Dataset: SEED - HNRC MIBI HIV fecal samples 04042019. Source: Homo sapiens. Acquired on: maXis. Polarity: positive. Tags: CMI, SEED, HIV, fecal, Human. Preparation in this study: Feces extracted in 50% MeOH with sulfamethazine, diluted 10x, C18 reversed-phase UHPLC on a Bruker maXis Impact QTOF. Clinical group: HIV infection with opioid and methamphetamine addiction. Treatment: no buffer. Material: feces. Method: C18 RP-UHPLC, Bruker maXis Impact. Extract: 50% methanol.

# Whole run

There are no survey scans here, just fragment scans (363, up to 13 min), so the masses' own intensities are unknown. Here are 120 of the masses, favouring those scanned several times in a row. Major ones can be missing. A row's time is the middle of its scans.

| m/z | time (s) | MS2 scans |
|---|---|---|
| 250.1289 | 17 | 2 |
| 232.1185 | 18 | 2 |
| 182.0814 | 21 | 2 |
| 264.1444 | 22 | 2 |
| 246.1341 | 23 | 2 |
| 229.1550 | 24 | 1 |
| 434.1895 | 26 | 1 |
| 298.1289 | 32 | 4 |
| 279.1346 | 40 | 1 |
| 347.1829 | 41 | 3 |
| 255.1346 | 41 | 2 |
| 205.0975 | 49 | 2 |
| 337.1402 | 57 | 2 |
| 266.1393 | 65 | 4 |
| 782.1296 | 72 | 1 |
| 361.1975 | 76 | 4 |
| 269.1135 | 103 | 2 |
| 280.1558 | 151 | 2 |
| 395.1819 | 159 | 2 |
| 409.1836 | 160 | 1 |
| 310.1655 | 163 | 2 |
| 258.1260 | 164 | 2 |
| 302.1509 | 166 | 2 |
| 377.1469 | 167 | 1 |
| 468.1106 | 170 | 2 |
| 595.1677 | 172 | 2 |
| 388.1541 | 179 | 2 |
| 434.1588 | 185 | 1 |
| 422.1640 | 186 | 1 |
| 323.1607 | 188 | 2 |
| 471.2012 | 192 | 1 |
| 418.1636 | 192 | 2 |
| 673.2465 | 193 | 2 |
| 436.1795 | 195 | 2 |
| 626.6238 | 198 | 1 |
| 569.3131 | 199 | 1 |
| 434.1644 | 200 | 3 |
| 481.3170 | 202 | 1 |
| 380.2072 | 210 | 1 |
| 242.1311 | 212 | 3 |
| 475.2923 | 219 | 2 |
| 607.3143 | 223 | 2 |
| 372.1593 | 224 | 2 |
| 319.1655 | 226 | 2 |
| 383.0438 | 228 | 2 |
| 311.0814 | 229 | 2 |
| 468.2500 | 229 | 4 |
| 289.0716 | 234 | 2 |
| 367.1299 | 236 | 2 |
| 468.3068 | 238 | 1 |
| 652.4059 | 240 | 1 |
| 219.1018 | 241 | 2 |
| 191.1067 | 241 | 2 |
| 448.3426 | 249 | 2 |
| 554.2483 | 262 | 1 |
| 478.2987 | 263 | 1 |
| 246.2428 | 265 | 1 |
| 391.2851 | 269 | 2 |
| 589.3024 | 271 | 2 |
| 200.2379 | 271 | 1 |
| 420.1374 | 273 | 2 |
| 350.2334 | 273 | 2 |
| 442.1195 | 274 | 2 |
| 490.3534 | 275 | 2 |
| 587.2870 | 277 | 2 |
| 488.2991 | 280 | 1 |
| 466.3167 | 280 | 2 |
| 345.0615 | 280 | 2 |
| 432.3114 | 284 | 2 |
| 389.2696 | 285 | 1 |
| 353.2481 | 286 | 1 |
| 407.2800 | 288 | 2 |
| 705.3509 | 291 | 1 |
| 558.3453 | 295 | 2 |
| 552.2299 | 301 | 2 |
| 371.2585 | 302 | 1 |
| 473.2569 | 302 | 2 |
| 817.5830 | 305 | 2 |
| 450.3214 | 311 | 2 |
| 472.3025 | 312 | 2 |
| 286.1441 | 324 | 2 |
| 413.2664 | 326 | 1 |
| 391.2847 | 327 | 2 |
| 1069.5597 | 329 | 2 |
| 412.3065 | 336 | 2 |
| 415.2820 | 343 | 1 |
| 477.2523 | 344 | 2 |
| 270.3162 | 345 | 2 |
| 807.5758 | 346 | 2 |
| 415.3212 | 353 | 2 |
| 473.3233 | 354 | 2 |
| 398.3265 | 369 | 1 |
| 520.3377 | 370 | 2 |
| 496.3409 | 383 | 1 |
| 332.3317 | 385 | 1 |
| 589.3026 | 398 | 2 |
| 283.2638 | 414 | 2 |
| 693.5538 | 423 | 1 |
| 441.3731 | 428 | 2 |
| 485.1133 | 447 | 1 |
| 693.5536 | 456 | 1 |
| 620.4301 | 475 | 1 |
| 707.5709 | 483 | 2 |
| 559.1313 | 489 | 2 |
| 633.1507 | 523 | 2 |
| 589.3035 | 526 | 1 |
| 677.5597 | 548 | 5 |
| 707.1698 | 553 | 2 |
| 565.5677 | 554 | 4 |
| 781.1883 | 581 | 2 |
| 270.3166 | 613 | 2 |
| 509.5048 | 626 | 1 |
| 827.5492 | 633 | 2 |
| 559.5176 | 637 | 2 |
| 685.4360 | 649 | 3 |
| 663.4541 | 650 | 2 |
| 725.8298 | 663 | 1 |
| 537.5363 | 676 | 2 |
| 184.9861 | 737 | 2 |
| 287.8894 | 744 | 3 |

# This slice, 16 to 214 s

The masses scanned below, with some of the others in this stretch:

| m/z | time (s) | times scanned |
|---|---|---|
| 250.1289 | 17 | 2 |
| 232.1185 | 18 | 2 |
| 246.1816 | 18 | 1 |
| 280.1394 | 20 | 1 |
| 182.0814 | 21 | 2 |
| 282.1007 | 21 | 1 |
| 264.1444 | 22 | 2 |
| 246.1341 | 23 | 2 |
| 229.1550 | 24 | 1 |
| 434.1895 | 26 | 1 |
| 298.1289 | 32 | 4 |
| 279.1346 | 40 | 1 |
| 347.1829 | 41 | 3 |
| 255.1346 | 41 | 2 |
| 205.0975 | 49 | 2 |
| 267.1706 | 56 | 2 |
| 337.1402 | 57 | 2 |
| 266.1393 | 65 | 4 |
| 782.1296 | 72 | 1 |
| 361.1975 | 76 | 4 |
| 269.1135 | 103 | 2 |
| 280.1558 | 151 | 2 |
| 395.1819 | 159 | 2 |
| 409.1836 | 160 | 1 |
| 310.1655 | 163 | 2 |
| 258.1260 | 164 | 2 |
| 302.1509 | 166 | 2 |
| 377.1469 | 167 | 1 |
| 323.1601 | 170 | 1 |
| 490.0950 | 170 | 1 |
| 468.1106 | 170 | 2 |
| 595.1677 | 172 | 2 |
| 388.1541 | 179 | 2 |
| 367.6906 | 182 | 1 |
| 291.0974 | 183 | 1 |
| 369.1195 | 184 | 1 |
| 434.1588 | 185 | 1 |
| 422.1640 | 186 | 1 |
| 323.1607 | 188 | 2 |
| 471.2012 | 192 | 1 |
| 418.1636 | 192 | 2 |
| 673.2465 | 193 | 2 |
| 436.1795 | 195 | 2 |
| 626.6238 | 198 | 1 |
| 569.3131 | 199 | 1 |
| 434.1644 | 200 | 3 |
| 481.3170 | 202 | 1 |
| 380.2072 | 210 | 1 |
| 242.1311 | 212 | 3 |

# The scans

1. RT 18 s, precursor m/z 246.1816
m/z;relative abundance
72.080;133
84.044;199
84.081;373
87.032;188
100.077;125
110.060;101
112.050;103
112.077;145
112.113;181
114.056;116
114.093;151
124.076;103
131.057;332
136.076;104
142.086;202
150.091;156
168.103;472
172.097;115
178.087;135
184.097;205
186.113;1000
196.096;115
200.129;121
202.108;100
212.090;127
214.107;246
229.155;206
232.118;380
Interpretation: Best ion formula, uncertain: C11H24N3O3+. This spectrum alone may not be enough to confirm it.
Peaks:
- 72.080: C4H10N+ (loss of C7H14N2O3)
- 84.044: C4H6NO+ (loss of C7H18N2O2)
- 84.081: C5H10N+ (loss of C6H14N2O3)
- 100.077: C5H10NO+ (loss of C6H14N2O2)
- 110.060: C6H8NO+
- 112.050: C4H6N3O+
- 112.113: C7H14N+ (loss of C4H10N2O3)
- 114.056: C5H8NO2+ (loss of C6H16N2O)
- 114.093: C6H12NO+ (loss of C5H12N2O2)
- 124.076: C7H10NO+
- 136.076: C8H10NO+
- 142.086: C7H12NO2+ (loss of C4H12N2O)
- 150.091: C9H12NO+
- 168.103: C9H14NO2+
- 172.097: C8H14NO3+ (loss of C3H10N2)
- 186.113: C9H16NO3+ (loss of C2H8N2)
- 200.129: C10H18NO3+ (loss of CH6N2)
- 229.155: C11H21N2O3+ (loss of NH3)

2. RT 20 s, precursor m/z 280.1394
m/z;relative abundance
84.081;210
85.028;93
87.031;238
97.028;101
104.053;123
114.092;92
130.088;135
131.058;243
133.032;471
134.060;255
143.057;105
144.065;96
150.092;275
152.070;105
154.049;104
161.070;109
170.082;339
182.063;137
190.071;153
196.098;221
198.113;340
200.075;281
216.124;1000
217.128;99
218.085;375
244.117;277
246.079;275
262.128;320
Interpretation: Ion C11H22NO7+, likely [M+H]+ of C11H21NO7; structure open. Class: Carboxylic acids and derivatives.
Peaks:
- 84.081: C5H10N+ (loss of C6H12O7)
- 85.028: C4H5O2+ (loss of C7H17NO5)
- 97.028: C5H5O2+
- 114.092: C6H12NO+ (loss of C5H10O6)
- 134.060: C8H8NO+
- 144.065: C6H10NO3+ (loss of C5H12O4)
- 150.092: C9H12NO+
- 154.049: C7H8NO3+
- 170.082: C8H12NO3+
- 190.071: C7H12NO5+ (loss of C4H10O2)
- 196.098: C10H14NO3+
- 198.113: C10H16NO3+
- 216.124: C10H18NO4+ (loss of CH2O2 + H2O)
- 244.117: C11H18NO5+ (loss of 2 H2O)
- 262.128: C11H20NO6+ (loss of H2O)
Candidates for C11H21NO7 [M+H]+, with the chance of each:
- 18% CC(C)C(NC(C=O)C(O)C(O)C(O)CO)C(=O)O
- 13% CC(C)C(NCC(=O)C(O)C(O)C(O)CO)C(=O)O
- 9% N-(1-Deoxy-1-fructosyl)valine, CC(C)C(NCC1(O)OC(CO)C(O)C1O)C(=O)O
- 5% N-(1-deoxy-fructopyranos-1-yl)-valine betaine, CC(C)C(NCC1(O)OCC(O)C(O)C1O)C(=O)O
- 55% something else

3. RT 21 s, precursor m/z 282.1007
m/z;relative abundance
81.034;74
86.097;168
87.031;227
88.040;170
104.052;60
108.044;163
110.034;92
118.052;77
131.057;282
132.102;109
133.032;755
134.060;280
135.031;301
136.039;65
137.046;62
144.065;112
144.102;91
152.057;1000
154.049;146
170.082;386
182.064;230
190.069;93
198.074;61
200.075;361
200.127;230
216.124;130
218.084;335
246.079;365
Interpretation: Losses from the precursor: 2 H2O to 246.079, CH2O2 + H2O to 218.084. By mass alone: 144.102 C7H14NO2+, 144.065 C6H10NO3+, 135.031 C5H3N4O+, 132.102 C6H14NO2+, 88.040 C3H6NO2+, 86.097 C5H12N+, 81.034 C5H5O+. Often a marker: 86.097 (leucine or isoleucine immonium); isomers are possible.

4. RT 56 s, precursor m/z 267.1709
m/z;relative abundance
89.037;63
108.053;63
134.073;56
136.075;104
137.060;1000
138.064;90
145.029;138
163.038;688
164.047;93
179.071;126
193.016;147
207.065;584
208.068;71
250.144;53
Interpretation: Best ion formula, uncertain: C14H23N2O3+. Much of the strong signal is not assigned to this ion.

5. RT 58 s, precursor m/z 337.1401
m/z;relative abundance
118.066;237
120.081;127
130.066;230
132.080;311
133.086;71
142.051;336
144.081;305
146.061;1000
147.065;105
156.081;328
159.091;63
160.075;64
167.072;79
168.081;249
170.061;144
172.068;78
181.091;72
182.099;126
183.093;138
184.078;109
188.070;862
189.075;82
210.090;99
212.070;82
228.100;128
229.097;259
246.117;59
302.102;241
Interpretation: Ion C16H21N2O6+, likely [M+H]+ of C16H20N2O6; structure open.
Peaks:
- 118.066: C8H8N+
- 120.081: C8H10N+
- 130.066: C9H8N+
- 132.080: C9H10N+
- 144.081: C10H10N+ (loss of C6H11NO6)
- 146.061: C9H8NO+ (loss of C7H13NO5)
- 156.081: C11H10N+ (loss of C5H11NO6)
- 160.075: C10H10NO+ (loss of C6H11NO5)
- 168.081: C12H10N+ (loss of C4H11NO6)
- 170.061: C11H8NO+ (loss of C5H13NO5)
- 183.093: C12H11N2+ (loss of C4H10O6)
- 212.070: C13H10NO2+
- 228.100: C11H16O5+•
- 229.097: C13H13N2O2+ (loss of C3H8O4)
- 302.102: C16H16NO5+ (loss of H2O + NH3)
Candidates for C16H20N2O6 [M+H]+, with the chance of each:
- 11% NC(Cc1cn(C2OCC(O)C(O)C2O)c2ccccc12)C(=O)O
- 9% NC(Cc1cn(C2OC(CO)C(O)C2O)c2ccccc12)C(=O)O (in silico)
- 8% O=C(O)C1Cc2c([nH]c3ccccc23)C(C(O)C(O)C(O)CO)N1
- 7% NC(Cc1c(C2OCC(O)C(O)C2O)[nH]c2ccccc12)C(=O)O
- 65% something else

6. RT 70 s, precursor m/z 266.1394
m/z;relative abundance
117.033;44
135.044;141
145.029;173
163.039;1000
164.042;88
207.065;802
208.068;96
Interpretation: Putatively Caffeoylcholine (C14H20NO4, [M]+): C[N+](C)(C)CCOC(=O)C=Cc1ccc(O)c(O)c1.
Peaks:
- 117.033: C8H5O+ (loss of C6H15NO3)
- 135.044: C8H7O2+ (*C=Cc1ccc(O)c(O)c1)
- 145.029: C9H5O2+
- 163.039: C9H7O3+ caffeoyl acylium
- 207.065: C11H11O4+ (*CCOC(=O)C=Cc1ccc(O)c(O)c1)

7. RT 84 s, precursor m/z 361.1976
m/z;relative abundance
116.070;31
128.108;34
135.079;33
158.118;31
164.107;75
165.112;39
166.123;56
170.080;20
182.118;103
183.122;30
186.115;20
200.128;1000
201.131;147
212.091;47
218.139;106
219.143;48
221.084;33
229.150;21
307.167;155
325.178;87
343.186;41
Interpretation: The ion is C16H29N2O7+.
Peaks:
- 164.107: C10H14NO+ (loss of C6H15NO6)
- 166.123: C10H16NO+ (loss of C6H13NO6)
- 182.118: C10H16NO2+ (loss of C6H13NO5)
- 200.128: C10H18NO3+ (loss of C6H11NO4)
- 212.091: C10H14NO4+ (loss of C6H15NO3)
- 218.139: C10H20NO4+ (loss of C6H9NO3)
- 325.178: C16H25N2O5+ (loss of 2 H2O)
- 343.186: C16H27N2O6+ (loss of H2O)

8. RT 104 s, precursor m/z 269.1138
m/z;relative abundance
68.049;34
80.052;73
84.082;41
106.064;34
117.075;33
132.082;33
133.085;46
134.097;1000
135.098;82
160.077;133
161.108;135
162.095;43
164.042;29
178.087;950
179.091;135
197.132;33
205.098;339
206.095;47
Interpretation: Ion C12H17N2O5+, likely [M+H]+ of C12H16N2O5; structure open. Class: Carboxylic acids and derivatives.
Peaks:
- 84.082: C5H10N+ (loss of C7H7NO5)
- 134.097: C9H12N+ (loss of C3H5NO5)
- 160.077: C10H10NO+ (loss of C2H7NO4)
- 161.108: C10H13N2+ (loss of C2H4O5)
- 178.087: C10H12NO2+ (loss of C2H5NO3)
- 205.098: C11H13N2O2+ (loss of CH2O2 + H2O)
Candidates for C12H16N2O5 [M+H]+, with the chance of each:
- 19% NC(CCCCn1c(C=O)ccc1C(=O)O)C(=O)O (in silico)
- 81% something else

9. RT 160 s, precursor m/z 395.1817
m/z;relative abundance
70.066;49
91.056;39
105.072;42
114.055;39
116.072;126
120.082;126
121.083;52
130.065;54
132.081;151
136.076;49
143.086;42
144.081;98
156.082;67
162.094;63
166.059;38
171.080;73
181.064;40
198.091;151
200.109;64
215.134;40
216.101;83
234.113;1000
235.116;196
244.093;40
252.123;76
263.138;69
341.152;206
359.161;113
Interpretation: Ion C19H27N2O7+, likely [M+H]+ of C19H26N2O7; structure open.
Peaks:
- 70.066: C4H8N+
- 120.082: C8H10N+
- 130.065: C9H8N+
- 132.081: C9H10N+
- 136.076: C8H10NO+
- 143.086: C11H11+
- 144.081: C10H10N+
- 156.082: C11H10N+
- 198.091: C13H12NO+ (loss of C6H15NO6)
- 234.113: C13H16NO3+ (loss of C6H11NO4)
- 252.123: C13H18NO4+ (loss of C6H9NO3)
- 359.161: C19H23N2O5+ (loss of 2 H2O)

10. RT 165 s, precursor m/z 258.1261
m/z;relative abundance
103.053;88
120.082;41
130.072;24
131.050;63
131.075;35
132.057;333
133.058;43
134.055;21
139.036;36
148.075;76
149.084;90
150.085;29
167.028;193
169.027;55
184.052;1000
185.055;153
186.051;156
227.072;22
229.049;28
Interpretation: Ion C13H21ClNO2+, likely [M+H]+ of C13H20ClNO2; structure open.
Peaks:
- 103.053: C8H7+
- 120.082: C8H10N+ (loss of C5H11ClO2)
- 131.050: C9H7O+
- 132.057: C6H11ClN+ (loss of C7H10O2)
- 184.052: C9H11ClNO+ (loss of C4H10O)
Candidates for C13H20ClNO2 [M+H]+, with the chance of each:
- 21% CC(NC(C)(C)C)C(O)c1ccc(O)c(Cl)c1
- 79% something else

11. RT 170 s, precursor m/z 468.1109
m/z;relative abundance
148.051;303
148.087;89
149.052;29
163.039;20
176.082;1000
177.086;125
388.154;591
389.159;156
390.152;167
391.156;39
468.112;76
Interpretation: Ion C19H23ClN5O5S+, likely [M+H]+ of C19H22ClN5O5S; structure open.
Peaks:
- 148.051: C7H6N3O+
- 148.087: C8H10N3+
- 176.082: C9H10N3O+
- 388.154: C19H23ClN5O2+ (loss of SO3)
- 468.112: C19H23ClN5O5S+ precursor
Candidates for C19H22ClN5O5S [M+H]+, with the chance of each:
- 14% O=c1n(CCCN2CCN(c3ccc(OS(=O)(=O)O)c(Cl)c3)CC2)nc2ccccn12 (in silico)
- 8% O=c1n(CCCN2CCN(c3ccc(Cl)c(OS(=O)(=O)O)c3)CC2)nc2ccccn12 (in silico)
- 78% something else

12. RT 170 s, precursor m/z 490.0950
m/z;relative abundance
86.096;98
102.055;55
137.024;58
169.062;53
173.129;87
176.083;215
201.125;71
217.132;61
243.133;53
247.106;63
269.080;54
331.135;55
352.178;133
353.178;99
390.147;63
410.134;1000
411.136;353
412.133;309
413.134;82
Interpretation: Best ion formula, uncertain: C19H22ClN5NaO5S+. Another ion of the same compound would help confirm this.

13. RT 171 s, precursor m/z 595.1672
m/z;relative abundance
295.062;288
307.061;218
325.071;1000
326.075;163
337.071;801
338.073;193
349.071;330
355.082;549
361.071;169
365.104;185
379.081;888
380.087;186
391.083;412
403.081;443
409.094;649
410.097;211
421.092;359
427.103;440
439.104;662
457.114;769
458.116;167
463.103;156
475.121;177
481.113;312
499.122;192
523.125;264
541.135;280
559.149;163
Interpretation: [M+H]+ of Vicenin 2 (C27H30O15); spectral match. O=c1cc(-c2ccc(O)cc2)oc2c(C3OC(CO)C(O)C(O)C3O)c(O)c(C3OC(CO)C(O)C(O)C3O)c(O)c12 Could also be 5,7-dihydroxy-3-(4-hydroxyphenyl)-6,8-bis[3,4,5-trihydroxy-6-(hydroxymethyl)oxan-2-yl]chromen-4-one (O=c1c(-c2ccc(O)cc2)coc2c(C3OC(CO)C(O)C(O)C3O)c(O)c(C3OC(CO)C(O)C(O)C3O)c(O)c12).
Peaks:
- 295.062: C17H11O5+
- 307.061: C18H11O5+
- 325.071: C18H13O6+
- 337.071: C19H13O6+
- 355.082: C19H15O7+
- 365.104: C21H17O6+
- 427.103: C22H19O9+ (loss of C5H12O6)
- 457.114: C23H21O10+ (loss of C4H10O5)
- 463.103: C25H19O9+
- 481.113: C25H21O10+
- 523.125: C27H23O11+
- 541.135: C27H25O12+ (loss of 3 H2O)

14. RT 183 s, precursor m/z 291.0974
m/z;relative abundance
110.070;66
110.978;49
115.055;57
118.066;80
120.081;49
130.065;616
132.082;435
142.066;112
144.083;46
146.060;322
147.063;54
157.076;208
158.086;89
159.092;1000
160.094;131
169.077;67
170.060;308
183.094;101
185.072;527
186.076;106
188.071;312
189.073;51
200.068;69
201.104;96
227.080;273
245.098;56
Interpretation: Tentatively Malonyltryptophan, O=C(O)CC(=O)NC(Cc1c[nH]c2ccccc12)C(=O)O (C14H14N2O5, [M+H]+).
Peaks:
- 115.055: C9H7+ (loss of C5H8N2O5)
- 118.066: C8H8N+ (loss of C6H7NO5)
- 120.081: C8H10N+ (loss of C6H5NO5)
- 130.065: C9H8N+ (loss of C5H7NO5)
- 132.082: C9H10N+ (loss of C5H5NO5)
- 142.066: C10H8N+ (loss of C4H7NO5)
- 146.060: C9H8NO+ (loss of C5H7NO4)
- 157.076: C10H9N2+ (loss of C4H6O5)
- 159.092: C10H11N2+ (loss of C4H4O5)
- 169.077: C11H9N2+ (loss of C3H6O5)
- 170.060: C11H8NO+ (loss of C3H7NO4)
- 185.072: C11H9N2O+ (loss of C3H6O4)
- 188.071: C11H10NO2+ (loss of C3H5NO3)
- 227.080: C10H13NO5+•
Candidates for C14H14N2O5 [M+H]+, with the chance of each:
- 66% Malonyltryptophan, O=C(O)CC(=O)NC(Cc1c[nH]c2ccccc12)C(=O)O
- 34% something else

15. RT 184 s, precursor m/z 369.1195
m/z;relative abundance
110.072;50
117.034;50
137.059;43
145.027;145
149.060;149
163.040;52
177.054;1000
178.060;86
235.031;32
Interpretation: Tentatively 3-O-Feruloylquinic acid, COc1cc(C=CC(=O)OC2CC(O)(C(=O)O)CC(O)C2O)ccc1O (C17H20O9, [M+H]+).
Peaks:
- 117.034: C8H5O+
- 149.060: C9H9O2+
- 163.040: C9H7O3+
- 177.054: C10H9O3+ (loss of C7H12O6)
Candidates for C17H20O9 [M+H]+, with the chance of each:
- 67% 3-O-Feruloylquinic acid, COc1cc(C=CC(=O)OC2CC(O)(C(=O)O)CC(O)C2O)ccc1O
- 8% COc1ccc(C=CC(=O)OC2CC(O)(C(=O)O)CC(O)C2O)cc1O
- 4% 4-Feruloylquinic acid, COc1cc(C=CC(=O)OC2C(O)CC(O)(C(=O)O)CC2O)ccc1O
- 21% something else

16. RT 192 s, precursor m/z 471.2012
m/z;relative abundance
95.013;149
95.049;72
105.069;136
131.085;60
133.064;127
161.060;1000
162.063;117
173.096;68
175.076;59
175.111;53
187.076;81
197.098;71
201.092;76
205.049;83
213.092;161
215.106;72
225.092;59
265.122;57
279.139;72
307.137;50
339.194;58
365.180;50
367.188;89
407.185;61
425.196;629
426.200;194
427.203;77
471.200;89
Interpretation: C26H30O8, [M+H]+: Limonin or an isomer (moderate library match). C1(=O)CC2C(C)(C)OC3CC(=O)OCC32C2CCC3(C)C(c4ccoc4)OC(=O)C4OC43C12C.
Peaks:
- 95.013: C5H3O2+
- 95.049: C6H7O+
- 105.069: C8H9+
- 133.064: C9H9O+
- 161.060: C10H9O2+
- 175.076: C11H11O2+
- 187.076: C12H11O2+
- 201.092: C13H13O2+
- 205.049: C11H9O4+
- 213.092: C14H13O2+
- 279.139: C19H19O2+ (loss of C7H12O6)
- 407.185: C25H27O5+ (loss of CH2O2 + H2O)
- 425.196: C25H29O6+ (loss of CH2O2)
- 471.200: C26H31O8+ precursor

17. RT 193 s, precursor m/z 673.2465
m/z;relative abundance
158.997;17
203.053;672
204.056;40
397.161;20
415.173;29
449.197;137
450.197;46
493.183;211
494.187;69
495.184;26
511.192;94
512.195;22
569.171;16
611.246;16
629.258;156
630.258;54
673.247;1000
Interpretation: [M+Na]+ of C32H42O14; a weak lead is CC1(C)OC2CC(=O)OCC23C1CC(=O)C1(C)C3CCC(C)(C(OC2OC(CO)C(O)C(O)C2O)c2ccoc2)C12OC2C(=O)O or something close to it. Class: Prenol lipids.
Peaks:
- 203.053: C6H12NaO6+
- 415.173: C21H28NaO7+
- 449.197: C27H29O6+
- 493.183: C26H30NaO8+ (loss of C6H12O6)
- 629.258: C31H42NaO12+ (loss of CO2)
- 673.247: C32H42NaO14+ precursor

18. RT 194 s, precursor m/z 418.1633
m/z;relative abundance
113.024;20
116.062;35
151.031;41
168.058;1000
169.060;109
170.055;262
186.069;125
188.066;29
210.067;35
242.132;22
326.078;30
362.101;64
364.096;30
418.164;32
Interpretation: [M+H]+ of C19H28ClNO7; probably CC(NC(C)(C)C)C(OC1OC(C(=O)O)C(O)C(O)C1O)c1cccc(Cl)c1 or a near isomer.
Peaks:
- 151.031: C9H8Cl+
- 168.058: C9H11ClN+
- 186.069: C9H13ClNO+
- 362.101: C15H21ClNO7+ (loss of C4H8)
- 418.164: C19H29ClNO7+ precursor

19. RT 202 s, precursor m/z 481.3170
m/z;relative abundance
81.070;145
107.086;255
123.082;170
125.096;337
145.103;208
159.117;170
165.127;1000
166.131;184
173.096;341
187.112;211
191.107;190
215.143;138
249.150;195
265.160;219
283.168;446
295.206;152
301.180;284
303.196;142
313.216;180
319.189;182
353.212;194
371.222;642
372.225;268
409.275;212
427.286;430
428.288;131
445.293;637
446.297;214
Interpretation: [M+H]+ of C27H44O7; probably Ecdysterone, CC(C)(O)CCC(O)C(C)(O)C1CCC2(O)C3=CC(=O)C4CC(O)C(O)CC4(C)C3CCC12C or a near isomer.

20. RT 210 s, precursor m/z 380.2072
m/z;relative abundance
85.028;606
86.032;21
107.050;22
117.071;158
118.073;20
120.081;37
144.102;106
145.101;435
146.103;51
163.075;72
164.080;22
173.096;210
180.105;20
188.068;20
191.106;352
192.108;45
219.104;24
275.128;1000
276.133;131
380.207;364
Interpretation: Ion C20H30NO6+, likely [M+H]+ of C20H29NO6; structure open.
Peaks:
- 85.028: C4H5O2+
- 117.071: C9H9+
- 144.102: C7H14NO2+
- 145.101: C11H13+
- 163.075: C10H11O2+
- 173.096: C12H13O+
- 191.106: C12H15O2+ (loss of C8H15NO4)
- 275.128: C16H19O4+ (loss of C4H11NO2)
- 380.207: C20H30NO6+ precursor
Candidates for C20H29NO6 [M+H]+, with the chance of each:
- 12% CC(Cc1ccc(C(C)C(=O)O)cc1)C(=O)OC(CC(=O)[O-])C[N+](C)(C)C (in silico)
- 6% CC(Cc1ccc(C(C)C(=O)OC(CC(=O)[O-])C[N+](C)(C)C)cc1)C(=O)O (in silico)
- 82% something else

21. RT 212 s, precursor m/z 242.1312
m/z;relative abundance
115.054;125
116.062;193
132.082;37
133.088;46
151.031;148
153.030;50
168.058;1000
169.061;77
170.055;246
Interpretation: Best structure, with high confidence: threo-Dihydrobupropion, CC(NC(C)(C)C)C(O)c1cccc(Cl)c1 (C13H20ClNO, [M+H]+).
Peaks:
- 115.054: C9H7+
- 116.062: C9H8+•
- 168.058: C9H11ClN+ (loss of C4H10O)
Candidates for C13H20ClNO [M+H]+, with the chance of each:
- 93% threo-Dihydrobupropion, CC(NC(C)(C)C)C(O)c1cccc(Cl)c1
- 7% something else

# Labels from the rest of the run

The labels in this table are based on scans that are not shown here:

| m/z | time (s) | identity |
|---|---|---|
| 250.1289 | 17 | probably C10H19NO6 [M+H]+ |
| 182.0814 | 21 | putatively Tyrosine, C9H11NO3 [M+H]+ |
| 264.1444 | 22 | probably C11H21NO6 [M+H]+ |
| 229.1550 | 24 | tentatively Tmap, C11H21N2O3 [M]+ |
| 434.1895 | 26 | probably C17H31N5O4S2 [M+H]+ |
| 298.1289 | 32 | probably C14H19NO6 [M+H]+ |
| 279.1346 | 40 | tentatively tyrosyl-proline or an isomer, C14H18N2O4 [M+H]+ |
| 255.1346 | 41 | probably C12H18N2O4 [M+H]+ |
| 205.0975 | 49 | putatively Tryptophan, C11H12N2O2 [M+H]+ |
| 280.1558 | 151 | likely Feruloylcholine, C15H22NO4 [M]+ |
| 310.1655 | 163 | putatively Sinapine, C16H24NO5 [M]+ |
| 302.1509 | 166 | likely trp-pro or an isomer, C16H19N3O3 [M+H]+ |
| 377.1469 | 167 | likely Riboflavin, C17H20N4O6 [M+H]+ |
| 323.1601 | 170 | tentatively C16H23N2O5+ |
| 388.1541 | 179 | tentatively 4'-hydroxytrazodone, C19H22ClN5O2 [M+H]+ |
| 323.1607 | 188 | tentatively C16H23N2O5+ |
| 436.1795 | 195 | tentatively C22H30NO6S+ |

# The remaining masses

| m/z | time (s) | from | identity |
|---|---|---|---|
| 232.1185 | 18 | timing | probably [M+H-H2O]+ of the molecule that gives 250.1289 (C10H19NO6) |
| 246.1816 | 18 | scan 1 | tentatively C11H24N3O3+ |
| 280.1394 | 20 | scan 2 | probably C11H21NO7 [M+H]+ |
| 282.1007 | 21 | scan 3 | not assigned |
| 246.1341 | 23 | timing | probably [M+H-H2O]+ of the molecule that gives 264.1444 (C11H21NO6) |
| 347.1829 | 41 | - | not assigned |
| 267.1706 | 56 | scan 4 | tentatively C14H23N2O3+ (the spectrum may be mixed) |
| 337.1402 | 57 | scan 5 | probably C16H20N2O6 [M+H]+ |
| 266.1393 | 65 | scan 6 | putatively Caffeoylcholine, C14H20NO4 [M]+ |
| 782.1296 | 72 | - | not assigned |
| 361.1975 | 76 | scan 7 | C16H29N2O7+ |
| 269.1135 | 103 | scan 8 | probably C12H16N2O5 [M+H]+ |
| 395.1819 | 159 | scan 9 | probably C19H26N2O7 [M+H]+ |
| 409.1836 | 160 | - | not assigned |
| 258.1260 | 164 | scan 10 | probably C13H20ClNO2 [M+H]+ |
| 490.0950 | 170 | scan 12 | tentatively C19H22ClN5NaO5S+ |
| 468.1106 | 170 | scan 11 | probably C19H22ClN5O5S [M+H]+ |
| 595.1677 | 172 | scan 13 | putatively Vicenin 2 or an isomer, C27H30O15 [M+H]+ |
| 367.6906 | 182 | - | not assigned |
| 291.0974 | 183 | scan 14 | tentatively Malonyltryptophan, C14H14N2O5 [M+H]+ |
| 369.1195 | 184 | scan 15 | tentatively 3-O-Feruloylquinic acid, C17H20O9 [M+H]+ |
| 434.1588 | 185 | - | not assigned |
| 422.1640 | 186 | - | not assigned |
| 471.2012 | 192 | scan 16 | tentatively Limonin or an isomer, C26H30O8 [M+H]+ |
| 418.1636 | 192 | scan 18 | likely CC(NC(C)(C)C)C(OC1OC(C(=O)O)C(O)C(O)C1O)c1cccc(Cl)c1 or an isomer, C19H28ClNO7 [M+H]+ |
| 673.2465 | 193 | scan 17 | tentatively CC1(C)OC2CC(=O)OCC23C1CC(=O)C1(C)C3CCC(C)(C(OC2OC(CO)C(O)C(O)C2O)c2ccoc2)C12OC2C(=O)O or an isomer, C32H42O14 [M+Na]+ |
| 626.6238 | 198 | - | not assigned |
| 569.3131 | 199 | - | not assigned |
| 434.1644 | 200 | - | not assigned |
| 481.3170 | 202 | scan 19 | likely Ecdysterone or an isomer, C27H44O7 [M+H]+ |
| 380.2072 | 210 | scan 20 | probably C20H29NO6 [M+H]+ |
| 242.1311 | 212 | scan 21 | threo-Dihydrobupropion, C13H20ClNO [M+H]+ |

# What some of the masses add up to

- At 17 s, 2 masses probably come from one molecule, C10H19NO6: 250.1289 [M+H]+ and 232.1185 [M+H-H2O]+.
- At 22 s, 2 masses probably come from one molecule, C11H21NO6: 264.1444 [M+H]+ and 246.1341 [M+H-H2O]+.